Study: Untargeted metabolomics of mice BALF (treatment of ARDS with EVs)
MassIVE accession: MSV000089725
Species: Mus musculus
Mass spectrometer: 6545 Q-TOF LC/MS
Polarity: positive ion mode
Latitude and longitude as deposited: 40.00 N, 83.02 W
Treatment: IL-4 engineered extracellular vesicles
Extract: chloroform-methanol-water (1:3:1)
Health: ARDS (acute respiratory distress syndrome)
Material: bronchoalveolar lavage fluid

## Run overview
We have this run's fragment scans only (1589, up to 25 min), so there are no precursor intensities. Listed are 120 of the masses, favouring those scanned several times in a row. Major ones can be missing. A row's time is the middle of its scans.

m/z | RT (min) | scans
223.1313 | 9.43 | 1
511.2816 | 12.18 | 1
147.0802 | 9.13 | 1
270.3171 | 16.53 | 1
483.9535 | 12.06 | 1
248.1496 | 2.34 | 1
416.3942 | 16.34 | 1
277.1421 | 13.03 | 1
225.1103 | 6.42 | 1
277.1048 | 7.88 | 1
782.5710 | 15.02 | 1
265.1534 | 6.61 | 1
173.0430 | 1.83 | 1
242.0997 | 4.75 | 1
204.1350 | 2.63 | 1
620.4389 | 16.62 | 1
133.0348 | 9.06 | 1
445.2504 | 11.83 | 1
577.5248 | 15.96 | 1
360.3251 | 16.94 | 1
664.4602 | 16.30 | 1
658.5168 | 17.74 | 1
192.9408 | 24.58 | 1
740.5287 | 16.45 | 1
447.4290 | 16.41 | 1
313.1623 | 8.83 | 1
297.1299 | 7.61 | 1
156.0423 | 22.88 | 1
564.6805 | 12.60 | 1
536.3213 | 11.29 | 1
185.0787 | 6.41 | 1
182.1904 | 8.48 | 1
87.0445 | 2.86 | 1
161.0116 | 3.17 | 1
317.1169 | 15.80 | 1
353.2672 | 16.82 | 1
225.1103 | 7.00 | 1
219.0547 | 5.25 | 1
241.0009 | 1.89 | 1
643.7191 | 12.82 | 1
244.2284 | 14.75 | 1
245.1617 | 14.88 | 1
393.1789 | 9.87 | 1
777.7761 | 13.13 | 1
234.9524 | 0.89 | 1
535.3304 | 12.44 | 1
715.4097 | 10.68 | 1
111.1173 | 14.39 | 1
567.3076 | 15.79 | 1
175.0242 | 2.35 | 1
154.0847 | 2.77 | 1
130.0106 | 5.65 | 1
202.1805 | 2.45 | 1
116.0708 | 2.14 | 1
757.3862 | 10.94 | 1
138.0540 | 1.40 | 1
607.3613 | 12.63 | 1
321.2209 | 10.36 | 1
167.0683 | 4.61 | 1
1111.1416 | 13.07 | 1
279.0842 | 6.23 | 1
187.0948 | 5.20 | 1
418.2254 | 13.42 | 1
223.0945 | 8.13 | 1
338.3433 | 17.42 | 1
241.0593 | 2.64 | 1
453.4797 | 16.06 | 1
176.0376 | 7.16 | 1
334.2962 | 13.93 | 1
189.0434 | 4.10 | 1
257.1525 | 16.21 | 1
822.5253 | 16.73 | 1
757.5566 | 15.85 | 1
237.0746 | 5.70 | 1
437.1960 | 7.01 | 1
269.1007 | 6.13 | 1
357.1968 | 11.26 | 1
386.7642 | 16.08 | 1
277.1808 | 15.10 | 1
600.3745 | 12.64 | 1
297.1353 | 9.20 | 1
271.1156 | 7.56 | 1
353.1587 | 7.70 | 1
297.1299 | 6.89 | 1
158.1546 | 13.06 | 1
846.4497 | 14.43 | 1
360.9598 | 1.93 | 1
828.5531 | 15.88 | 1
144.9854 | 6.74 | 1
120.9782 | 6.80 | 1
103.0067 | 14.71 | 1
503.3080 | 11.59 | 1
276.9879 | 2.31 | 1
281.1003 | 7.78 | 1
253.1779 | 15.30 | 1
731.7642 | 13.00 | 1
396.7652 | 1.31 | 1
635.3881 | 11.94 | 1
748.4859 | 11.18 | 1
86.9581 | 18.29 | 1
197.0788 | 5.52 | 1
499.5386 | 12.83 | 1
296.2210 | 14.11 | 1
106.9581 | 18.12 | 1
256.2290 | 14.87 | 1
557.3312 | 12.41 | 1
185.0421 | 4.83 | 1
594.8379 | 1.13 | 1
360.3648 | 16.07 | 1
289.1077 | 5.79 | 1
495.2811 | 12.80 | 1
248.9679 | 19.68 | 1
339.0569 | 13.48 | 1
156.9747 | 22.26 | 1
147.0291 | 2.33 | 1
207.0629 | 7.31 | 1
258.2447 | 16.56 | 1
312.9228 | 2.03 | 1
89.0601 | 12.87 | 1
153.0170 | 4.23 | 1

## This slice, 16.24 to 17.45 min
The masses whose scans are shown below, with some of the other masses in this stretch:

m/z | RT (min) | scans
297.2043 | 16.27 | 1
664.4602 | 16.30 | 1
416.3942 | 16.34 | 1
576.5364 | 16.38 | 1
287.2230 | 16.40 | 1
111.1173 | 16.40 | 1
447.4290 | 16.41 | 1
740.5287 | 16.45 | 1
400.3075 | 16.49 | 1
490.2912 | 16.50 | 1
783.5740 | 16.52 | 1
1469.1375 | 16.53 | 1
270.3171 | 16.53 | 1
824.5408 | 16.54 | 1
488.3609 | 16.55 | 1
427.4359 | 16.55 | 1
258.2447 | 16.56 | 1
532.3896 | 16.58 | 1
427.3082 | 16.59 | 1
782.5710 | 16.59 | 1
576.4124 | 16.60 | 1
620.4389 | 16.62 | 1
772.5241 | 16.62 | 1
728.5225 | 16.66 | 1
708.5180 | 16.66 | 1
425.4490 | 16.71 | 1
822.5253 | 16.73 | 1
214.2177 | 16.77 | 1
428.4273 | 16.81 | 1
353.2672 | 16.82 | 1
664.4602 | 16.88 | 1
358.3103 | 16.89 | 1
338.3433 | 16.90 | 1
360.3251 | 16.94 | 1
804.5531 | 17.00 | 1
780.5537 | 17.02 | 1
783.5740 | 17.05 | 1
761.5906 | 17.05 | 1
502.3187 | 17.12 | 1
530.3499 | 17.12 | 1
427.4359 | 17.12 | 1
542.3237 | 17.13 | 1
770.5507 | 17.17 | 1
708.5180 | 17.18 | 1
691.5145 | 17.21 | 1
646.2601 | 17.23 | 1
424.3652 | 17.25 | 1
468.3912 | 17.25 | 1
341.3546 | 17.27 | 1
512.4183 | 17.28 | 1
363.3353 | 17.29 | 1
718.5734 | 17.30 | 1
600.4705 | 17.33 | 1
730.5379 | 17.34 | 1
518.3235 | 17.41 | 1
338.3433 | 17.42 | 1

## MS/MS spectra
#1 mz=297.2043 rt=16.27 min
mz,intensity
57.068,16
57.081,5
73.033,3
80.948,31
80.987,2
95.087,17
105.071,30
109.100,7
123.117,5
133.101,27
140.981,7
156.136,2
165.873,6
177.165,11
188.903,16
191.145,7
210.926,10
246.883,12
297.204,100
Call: Not annotated.

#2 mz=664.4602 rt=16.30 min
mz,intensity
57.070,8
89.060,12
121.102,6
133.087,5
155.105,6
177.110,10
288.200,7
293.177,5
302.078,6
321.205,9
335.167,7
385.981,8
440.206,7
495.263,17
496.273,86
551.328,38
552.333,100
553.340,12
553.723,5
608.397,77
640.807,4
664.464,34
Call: Losses from the precursor: C4H8 to 608.397.

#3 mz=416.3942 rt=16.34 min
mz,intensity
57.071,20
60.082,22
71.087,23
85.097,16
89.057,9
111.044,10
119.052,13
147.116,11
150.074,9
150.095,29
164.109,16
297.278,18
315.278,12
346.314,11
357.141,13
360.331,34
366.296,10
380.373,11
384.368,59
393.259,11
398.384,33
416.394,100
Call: Ranked ion formulas (unconfirmed): C25H54NOS+, score 0.13. Losses from the precursor: H2O to 398.384, CH4O to 384.368, 2 H2O to 380.373, C4H8 to 360.331.

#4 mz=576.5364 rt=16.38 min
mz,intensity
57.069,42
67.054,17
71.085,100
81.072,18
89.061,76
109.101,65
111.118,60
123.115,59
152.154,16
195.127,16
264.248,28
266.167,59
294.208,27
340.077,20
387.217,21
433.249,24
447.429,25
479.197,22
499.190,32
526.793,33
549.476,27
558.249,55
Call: Ranked ion formulas (unconfirmed): C37H70NO3+, score 0.59. Top candidate: [M+H]+ of C37H69NO3. Assuming C37H70NO3+: assigned product ions: 294.208 C17H28NO3+, 111.118 C8H15+, 109.101 C8H13+, 71.085 C5H11+, 67.054 C5H7+, 57.069 C4H9+.

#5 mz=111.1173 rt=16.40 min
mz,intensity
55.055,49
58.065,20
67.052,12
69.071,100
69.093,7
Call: The ion is C8H15+. Possibly formed in the source.
Peaks: 55.055 = C4H7+ (C4H8 lost); 69.071 = C5H9+ (C3H6 lost)

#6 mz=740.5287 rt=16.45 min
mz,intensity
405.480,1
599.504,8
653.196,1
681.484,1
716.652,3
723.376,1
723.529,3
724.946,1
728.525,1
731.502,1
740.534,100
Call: phosphatidylethanolamine; PE 36:4; C41H74NO8P; [M+H]+. Sum composition; the individual chains are not resolved.
Peaks: 599.504 = C39H67O4+; 681.484 = C39H70O7P+ (C2H5NO lost)

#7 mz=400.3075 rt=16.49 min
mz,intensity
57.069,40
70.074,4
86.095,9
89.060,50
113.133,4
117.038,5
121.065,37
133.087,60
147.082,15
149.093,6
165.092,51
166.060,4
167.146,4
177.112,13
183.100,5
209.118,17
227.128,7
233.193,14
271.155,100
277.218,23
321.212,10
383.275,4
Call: The ion is C22H42NO5+. Class: Benzene and substituted derivatives.
Peaks: 57.069 = C4H9+; 113.133 = C8H17+; 121.065 = C8H9O+; 147.082 = C10H11O+; 165.092 = C10H13O2+; 209.118 = C12H17O3+; 227.128 = C12H19O4+; 271.155 = C14H23O5+

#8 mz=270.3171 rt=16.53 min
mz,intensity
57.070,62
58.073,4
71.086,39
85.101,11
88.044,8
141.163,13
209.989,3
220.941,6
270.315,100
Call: The ion is C18H40N+. Class: Organonitrogen compounds.
Peaks: 57.070 = C4H9+; 71.086 = C5H11+; 85.101 = C6H13+; 141.163 = C10H21+; 270.315 = C18H40N+ precursor

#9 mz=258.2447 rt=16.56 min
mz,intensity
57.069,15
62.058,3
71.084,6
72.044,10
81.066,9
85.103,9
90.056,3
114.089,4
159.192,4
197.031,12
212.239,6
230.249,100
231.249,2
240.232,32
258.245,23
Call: C15H32NO2+; most likely C15H31NO2 as [M+H]+. No structure assigned.
Peaks: 57.069 = C4H9+; 72.044 = C3H6NO+; 85.103 = C6H13+; 212.239 = C14H30N+ (CH2O2 lost); 230.249 = C14H32NO+ (CO lost); 240.232 = C15H30NO+ (H2O lost); 258.245 = C15H32NO2+ precursor
Possible structures for C15H31NO2 [M+H]+ (probability): CCCCCCCCCCCCN(C=O)CCO (in silico): 20%; something else: 80%

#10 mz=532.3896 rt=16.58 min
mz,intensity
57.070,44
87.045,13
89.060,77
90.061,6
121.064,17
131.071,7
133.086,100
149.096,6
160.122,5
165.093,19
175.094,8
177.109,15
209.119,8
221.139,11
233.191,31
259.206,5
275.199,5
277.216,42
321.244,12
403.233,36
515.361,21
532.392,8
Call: Likely CC(C)(C)CC(C)(C)c1ccc(OCCOCCOCCOCCOCCOCCOCCO)cc1 (C28H50O8, [M+NH4]+). Class: Benzene and substituted derivatives.
Peaks: 57.070 = C4H9+ (*C(C)(C)C); 87.045 = C4H7O2+; 121.064 = C8H9O+; 131.071 = C6H11O3+; 149.096 = C10H13O+; 165.093 = C10H13O2+; 209.119 = C12H17O3+; 233.191 = C16H25O+ (*CCOc1ccc(C(C)(C)CC(C)(C)C)cc1); 259.206 = C18H27O+; 275.199 = C18H27O2+; 277.216 = C18H29O2+ (*CCOCCOc1ccc(C(C)(C)CC(C)(C)C)cc1); 403.233 = C20H35O8+ (*c1ccc(OCCOCCOCCOCCOCCOCCOCCO)cc1); 515.361 = C28H51O8+ (NH3 lost); 532.392 = C28H54NO8+ precursor
Possible structures for C28H50O8 [M+NH4]+ (probability): CC(C)(C)CC(C)(C)c1ccc(OCCOCCOCCOCCOCCOCCOCCO)cc1: 77%; something else: 23%

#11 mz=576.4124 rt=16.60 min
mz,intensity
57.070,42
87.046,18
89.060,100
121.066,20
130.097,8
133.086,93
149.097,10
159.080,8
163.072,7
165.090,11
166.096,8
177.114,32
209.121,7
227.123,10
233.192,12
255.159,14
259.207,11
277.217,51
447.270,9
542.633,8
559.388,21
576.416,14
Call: The ion is C30H58NO9+.
Peaks: 57.070 = C4H9+; 87.046 = C4H7O2+; 89.060 = C4H9O2+; 121.066 = C8H9O+; 133.086 = C6H13O3+; 149.097 = C10H13O+; 159.080 = C11H11O+; 233.192 = C16H25O+; 255.159 = C14H23O4+; 259.207 = C18H27O+; 277.217 = C18H29O2+; 559.388 = C30H55O9+ (NH3 lost); 576.416 = C30H58NO9+ precursor

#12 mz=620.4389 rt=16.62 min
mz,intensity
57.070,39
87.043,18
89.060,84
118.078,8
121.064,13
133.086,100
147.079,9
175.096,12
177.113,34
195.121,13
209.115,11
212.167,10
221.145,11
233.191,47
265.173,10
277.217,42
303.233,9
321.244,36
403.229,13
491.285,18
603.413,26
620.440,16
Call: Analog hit: Nonoxynol-9 | CCCCCCCCCc1ccc(OCCOCCOCCOCCOCCOCCOCCOCCOCCO)cc1 | [M+NH4]+ | delta -14.0157 | -CH2. That gives C32H58O10 ([M+NH4]+). Treat the relationship as a lead only.
Peaks: 57.070 = C4H9+; 89.060 = C4H9O2+; 133.086 = C6H13O3+; 175.096 = C8H15O4+; 177.113 = C8H17O4+; 233.191 = C16H25O+; 277.217 = C18H29O2+; 321.244 = C20H33O3+; 491.285 = C24H43O10+; 603.413 = C32H59O10+ (NH3 lost); 620.440 = C32H62NO10+ precursor

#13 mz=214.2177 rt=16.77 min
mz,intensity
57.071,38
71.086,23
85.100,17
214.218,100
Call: The ion is C13H28NO+.
Peaks: 57.071 = C4H9+; 71.086 = C5H11+; 85.100 = C6H13+; 214.218 = C13H28NO+ precursor

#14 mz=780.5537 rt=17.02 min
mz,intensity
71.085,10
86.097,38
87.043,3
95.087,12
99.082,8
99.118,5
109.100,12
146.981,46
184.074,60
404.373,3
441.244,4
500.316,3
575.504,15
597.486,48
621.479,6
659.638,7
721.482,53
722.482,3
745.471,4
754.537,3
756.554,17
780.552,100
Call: The ion is C42H80NNaO8P+.
Peaks: 71.085 = C5H11+; 86.097 = C5H12N+; 87.043 = C4H7O2+; 95.087 = C7H11+; 99.082 = C6H11O+; 99.118 = C7H15+; 146.981 = C2H5NaO4P+; 404.373 = C23H50NO4+; 721.482 = C39H71NaO8P+ (C3H9N lost); 780.552 = C42H80NNaO8P+ precursor

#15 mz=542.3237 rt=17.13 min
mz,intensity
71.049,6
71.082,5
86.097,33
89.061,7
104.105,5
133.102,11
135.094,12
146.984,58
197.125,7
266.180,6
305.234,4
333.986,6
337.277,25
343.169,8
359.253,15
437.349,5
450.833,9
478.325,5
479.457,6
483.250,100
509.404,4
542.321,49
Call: C26H50NNaO7P+; most likely C26H50NO7P as [M+Na]+. No structure assigned. Class: Glycerophospholipids.
Peaks: 71.049 = C4H7O+; 86.097 = C5H12N+; 133.102 = C10H13+; 146.984 = C4H4O4P+; 337.277 = C21H37O3+; 343.169 = C17H28O5P+; 483.250 = C23H41NaO7P+ (C3H9N lost); 542.321 = C26H50NNaO7P+ precursor

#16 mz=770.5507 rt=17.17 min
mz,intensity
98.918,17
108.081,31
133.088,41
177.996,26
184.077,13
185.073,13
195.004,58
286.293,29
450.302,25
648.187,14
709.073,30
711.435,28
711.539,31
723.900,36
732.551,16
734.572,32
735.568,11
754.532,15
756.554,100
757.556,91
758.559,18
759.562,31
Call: Losses from the precursor: HCl to 734.572.

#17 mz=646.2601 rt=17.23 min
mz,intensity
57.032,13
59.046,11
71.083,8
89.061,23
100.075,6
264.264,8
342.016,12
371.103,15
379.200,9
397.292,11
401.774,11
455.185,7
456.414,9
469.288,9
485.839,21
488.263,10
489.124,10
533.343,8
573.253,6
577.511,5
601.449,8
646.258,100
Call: Best ion formula, uncertain: C25H44NO18+.

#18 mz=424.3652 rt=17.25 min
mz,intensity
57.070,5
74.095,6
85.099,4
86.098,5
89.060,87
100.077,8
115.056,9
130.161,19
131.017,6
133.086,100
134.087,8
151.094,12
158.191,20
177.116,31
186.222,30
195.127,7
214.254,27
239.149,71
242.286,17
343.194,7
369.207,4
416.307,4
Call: The ion is C22H50NO6+. Class: Organooxygen compounds.
Peaks: 57.070 = C4H9+; 158.191 = C10H24N+; 186.222 = C12H28N+; 214.254 = C14H32N+; 239.149 = C10H23O6+; 242.286 = C16H36N+

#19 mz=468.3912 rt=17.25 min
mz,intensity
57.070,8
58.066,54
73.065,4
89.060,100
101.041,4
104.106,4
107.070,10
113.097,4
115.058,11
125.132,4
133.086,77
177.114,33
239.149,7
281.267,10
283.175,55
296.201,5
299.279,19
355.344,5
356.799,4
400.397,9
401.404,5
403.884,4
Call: The ion is C24H54NO7+. Class: Organooxygen compounds.
Peaks: 57.070 = C4H9+; 107.070 = C4H11O3+; 113.097 = C7H13O+; 239.149 = C10H23O6+; 283.175 = C12H27O7+

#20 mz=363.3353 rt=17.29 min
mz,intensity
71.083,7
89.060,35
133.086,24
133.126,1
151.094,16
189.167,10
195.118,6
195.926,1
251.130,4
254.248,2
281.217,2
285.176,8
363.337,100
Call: The ion is C21H44N2NaO+. This ion alone may not settle the call.

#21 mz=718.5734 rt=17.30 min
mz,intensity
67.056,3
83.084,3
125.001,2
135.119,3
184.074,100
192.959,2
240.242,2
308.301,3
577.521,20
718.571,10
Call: Lipid: PC O-32:1 (C40H80NO7P, [M+H]+). Only the total of carbons and double bonds is known.
Peaks: 184.074 = C5H15NO4P+; 577.521 = C37H69O4+; 718.571 = C40H81NO7P+ precursor

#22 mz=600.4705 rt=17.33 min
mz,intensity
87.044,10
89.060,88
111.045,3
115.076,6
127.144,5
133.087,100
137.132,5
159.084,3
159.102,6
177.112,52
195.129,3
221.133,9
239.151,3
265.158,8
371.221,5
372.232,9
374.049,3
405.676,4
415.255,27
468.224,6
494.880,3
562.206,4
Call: [M+NH4]+ of C30H62O10; probably Polidocanol, CCCCCCCCCCCCOCCOCCOCCOCCOCCOCCOCCOCCOCCO or a near isomer. Class: Organooxygen compounds.
Peaks: 87.044 = C4H7O2+; 89.060 = C4H9O2+; 115.076 = C6H11O2+; 133.087 = C6H13O3+; 137.132 = C10H17+; 159.102 = C8H15O3+; 177.112 = C8H17O4+; 221.133 = C17H17+; 265.158 = C19H21O+; 415.255 = C18H39O10+

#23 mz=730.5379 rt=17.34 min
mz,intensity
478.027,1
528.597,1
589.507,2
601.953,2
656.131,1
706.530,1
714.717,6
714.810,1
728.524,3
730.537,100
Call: Best ion formula, uncertain: C40H77NO8P+. This scan alone may not settle the call.

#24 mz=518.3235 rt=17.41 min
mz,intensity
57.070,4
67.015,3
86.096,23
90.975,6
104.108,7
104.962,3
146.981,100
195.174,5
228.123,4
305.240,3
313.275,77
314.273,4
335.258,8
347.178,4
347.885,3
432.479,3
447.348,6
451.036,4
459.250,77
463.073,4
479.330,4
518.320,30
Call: A weak lead: LPC 16:0, C24H50NO7P, [M+Na]+.
Peaks: 57.070 = C4H9+; 86.096 = C5H12N+; 104.108 = C5H14NO+; 146.981 = C2H5NaO4P+; 313.275 = C19H37O3+; 459.250 = C21H41NaO7P+ (C3H9N lost); 518.320 = C24H50NNaO7P+ precursor

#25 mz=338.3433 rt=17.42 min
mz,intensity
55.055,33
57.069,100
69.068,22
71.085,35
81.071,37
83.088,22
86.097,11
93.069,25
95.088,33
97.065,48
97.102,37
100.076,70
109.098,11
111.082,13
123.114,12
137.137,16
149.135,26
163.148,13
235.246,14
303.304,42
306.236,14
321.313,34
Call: Ranked ion formulas (unconfirmed): C22H44NO+, score 0.77. Top candidate: [M+H]+ of C22H43NO. Assuming C22H44NO+: peaks explained: 303.304 C22H39+, 163.148 C12H19+, 111.082 C7H11O+, 100.076 C5H10NO+, 97.102 C7H13+, 97.065 C6H9O+, 86.097 C5H12N+, 81.071 C6H9+, 71.085 C5H11+, 57.069 C4H9+, 55.055 C4H7+.

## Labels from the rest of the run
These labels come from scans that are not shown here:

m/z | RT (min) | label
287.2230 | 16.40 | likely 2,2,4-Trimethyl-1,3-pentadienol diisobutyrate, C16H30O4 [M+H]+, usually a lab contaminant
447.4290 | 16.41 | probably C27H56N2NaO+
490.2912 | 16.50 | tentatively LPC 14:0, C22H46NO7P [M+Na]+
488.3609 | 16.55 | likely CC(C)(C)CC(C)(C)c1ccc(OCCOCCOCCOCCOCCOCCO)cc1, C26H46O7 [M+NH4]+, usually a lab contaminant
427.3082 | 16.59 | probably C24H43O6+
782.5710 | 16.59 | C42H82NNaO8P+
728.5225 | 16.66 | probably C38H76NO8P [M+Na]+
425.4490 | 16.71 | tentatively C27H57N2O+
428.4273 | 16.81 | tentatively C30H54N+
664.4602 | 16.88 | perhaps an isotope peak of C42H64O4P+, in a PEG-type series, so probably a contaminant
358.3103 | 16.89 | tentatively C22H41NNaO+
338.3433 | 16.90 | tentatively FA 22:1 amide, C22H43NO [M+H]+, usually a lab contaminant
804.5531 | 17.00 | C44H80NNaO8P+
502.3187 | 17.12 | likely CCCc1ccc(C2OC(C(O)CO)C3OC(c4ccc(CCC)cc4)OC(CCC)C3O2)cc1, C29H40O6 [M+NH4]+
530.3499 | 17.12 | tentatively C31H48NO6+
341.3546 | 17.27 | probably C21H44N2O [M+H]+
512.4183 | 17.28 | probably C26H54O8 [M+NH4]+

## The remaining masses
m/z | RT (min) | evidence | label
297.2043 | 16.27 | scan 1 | not assigned
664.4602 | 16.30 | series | likely a PEG-type polymer or detergent, in a series with steps of C2H4O
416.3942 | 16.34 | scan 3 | not assigned
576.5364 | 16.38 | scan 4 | not assigned
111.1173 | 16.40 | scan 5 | C8H15+
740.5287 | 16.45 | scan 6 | PE 36:4, C41H74NO8P [M+H]+
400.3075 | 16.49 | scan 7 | C22H42NO5+, in a PEG-type series, so probably a contaminant
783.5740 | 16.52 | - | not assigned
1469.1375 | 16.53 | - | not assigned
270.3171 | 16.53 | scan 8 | C18H40N+
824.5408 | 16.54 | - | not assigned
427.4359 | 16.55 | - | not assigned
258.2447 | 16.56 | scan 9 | probably C15H31NO2 [M+H]+
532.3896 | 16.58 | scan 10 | likely CC(C)(C)CC(C)(C)c1ccc(OCCOCCOCCOCCOCCOCCOCCO)cc1, C28H50O8 [M+NH4]+, usually a lab contaminant
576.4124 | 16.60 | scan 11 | C30H58NO9+, in a PEG-type series, so probably a contaminant
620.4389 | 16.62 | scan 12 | probably C32H58O10 [M+NH4]+, in a PEG-type series, so probably a contaminant
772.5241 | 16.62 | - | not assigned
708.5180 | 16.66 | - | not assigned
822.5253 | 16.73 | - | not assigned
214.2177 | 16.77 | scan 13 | C13H28NO+
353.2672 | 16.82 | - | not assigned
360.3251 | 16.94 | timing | probably [M+Na]+ of the molecule that gives 338.3433 (tentatively FA 22:1 amide), usually a lab contaminant
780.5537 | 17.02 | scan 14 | C42H80NNaO8P+
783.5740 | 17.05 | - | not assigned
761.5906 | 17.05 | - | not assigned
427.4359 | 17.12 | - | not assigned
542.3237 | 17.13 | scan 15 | probably C26H50NO7P [M+Na]+
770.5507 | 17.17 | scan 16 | not assigned
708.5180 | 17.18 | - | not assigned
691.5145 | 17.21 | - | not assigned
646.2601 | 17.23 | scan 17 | tentatively C25H44NO18+
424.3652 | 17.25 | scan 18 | C22H50NO6+
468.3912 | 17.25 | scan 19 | C24H54NO7+
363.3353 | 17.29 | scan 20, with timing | probably [M+Na]+ of the molecule that gives 341.3546 (C21H44N2O)
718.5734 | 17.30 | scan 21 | PC O-32:1, C40H80NO7P [M+H]+
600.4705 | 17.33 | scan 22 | likely Polidocanol or an isomer, C30H62O10 [M+NH4]+, usually a lab contaminant
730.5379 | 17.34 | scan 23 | tentatively C40H77NO8P+
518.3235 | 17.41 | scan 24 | tentatively LPC 16:0, C24H50NO7P [M+Na]+
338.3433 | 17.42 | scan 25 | not assigned

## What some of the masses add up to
- At 16.90 min, 2 masses probably come from one molecule, tentatively FA 22:1 amide (C22H43NO), usually a lab contaminant: 338.3433 [M+H]+ and 360.3251 [M+Na]+.
- At 17.27 min, 2 masses probably come from one molecule, C21H44N2O: 341.3546 [M+H]+ and 363.3353 [M+Na]+.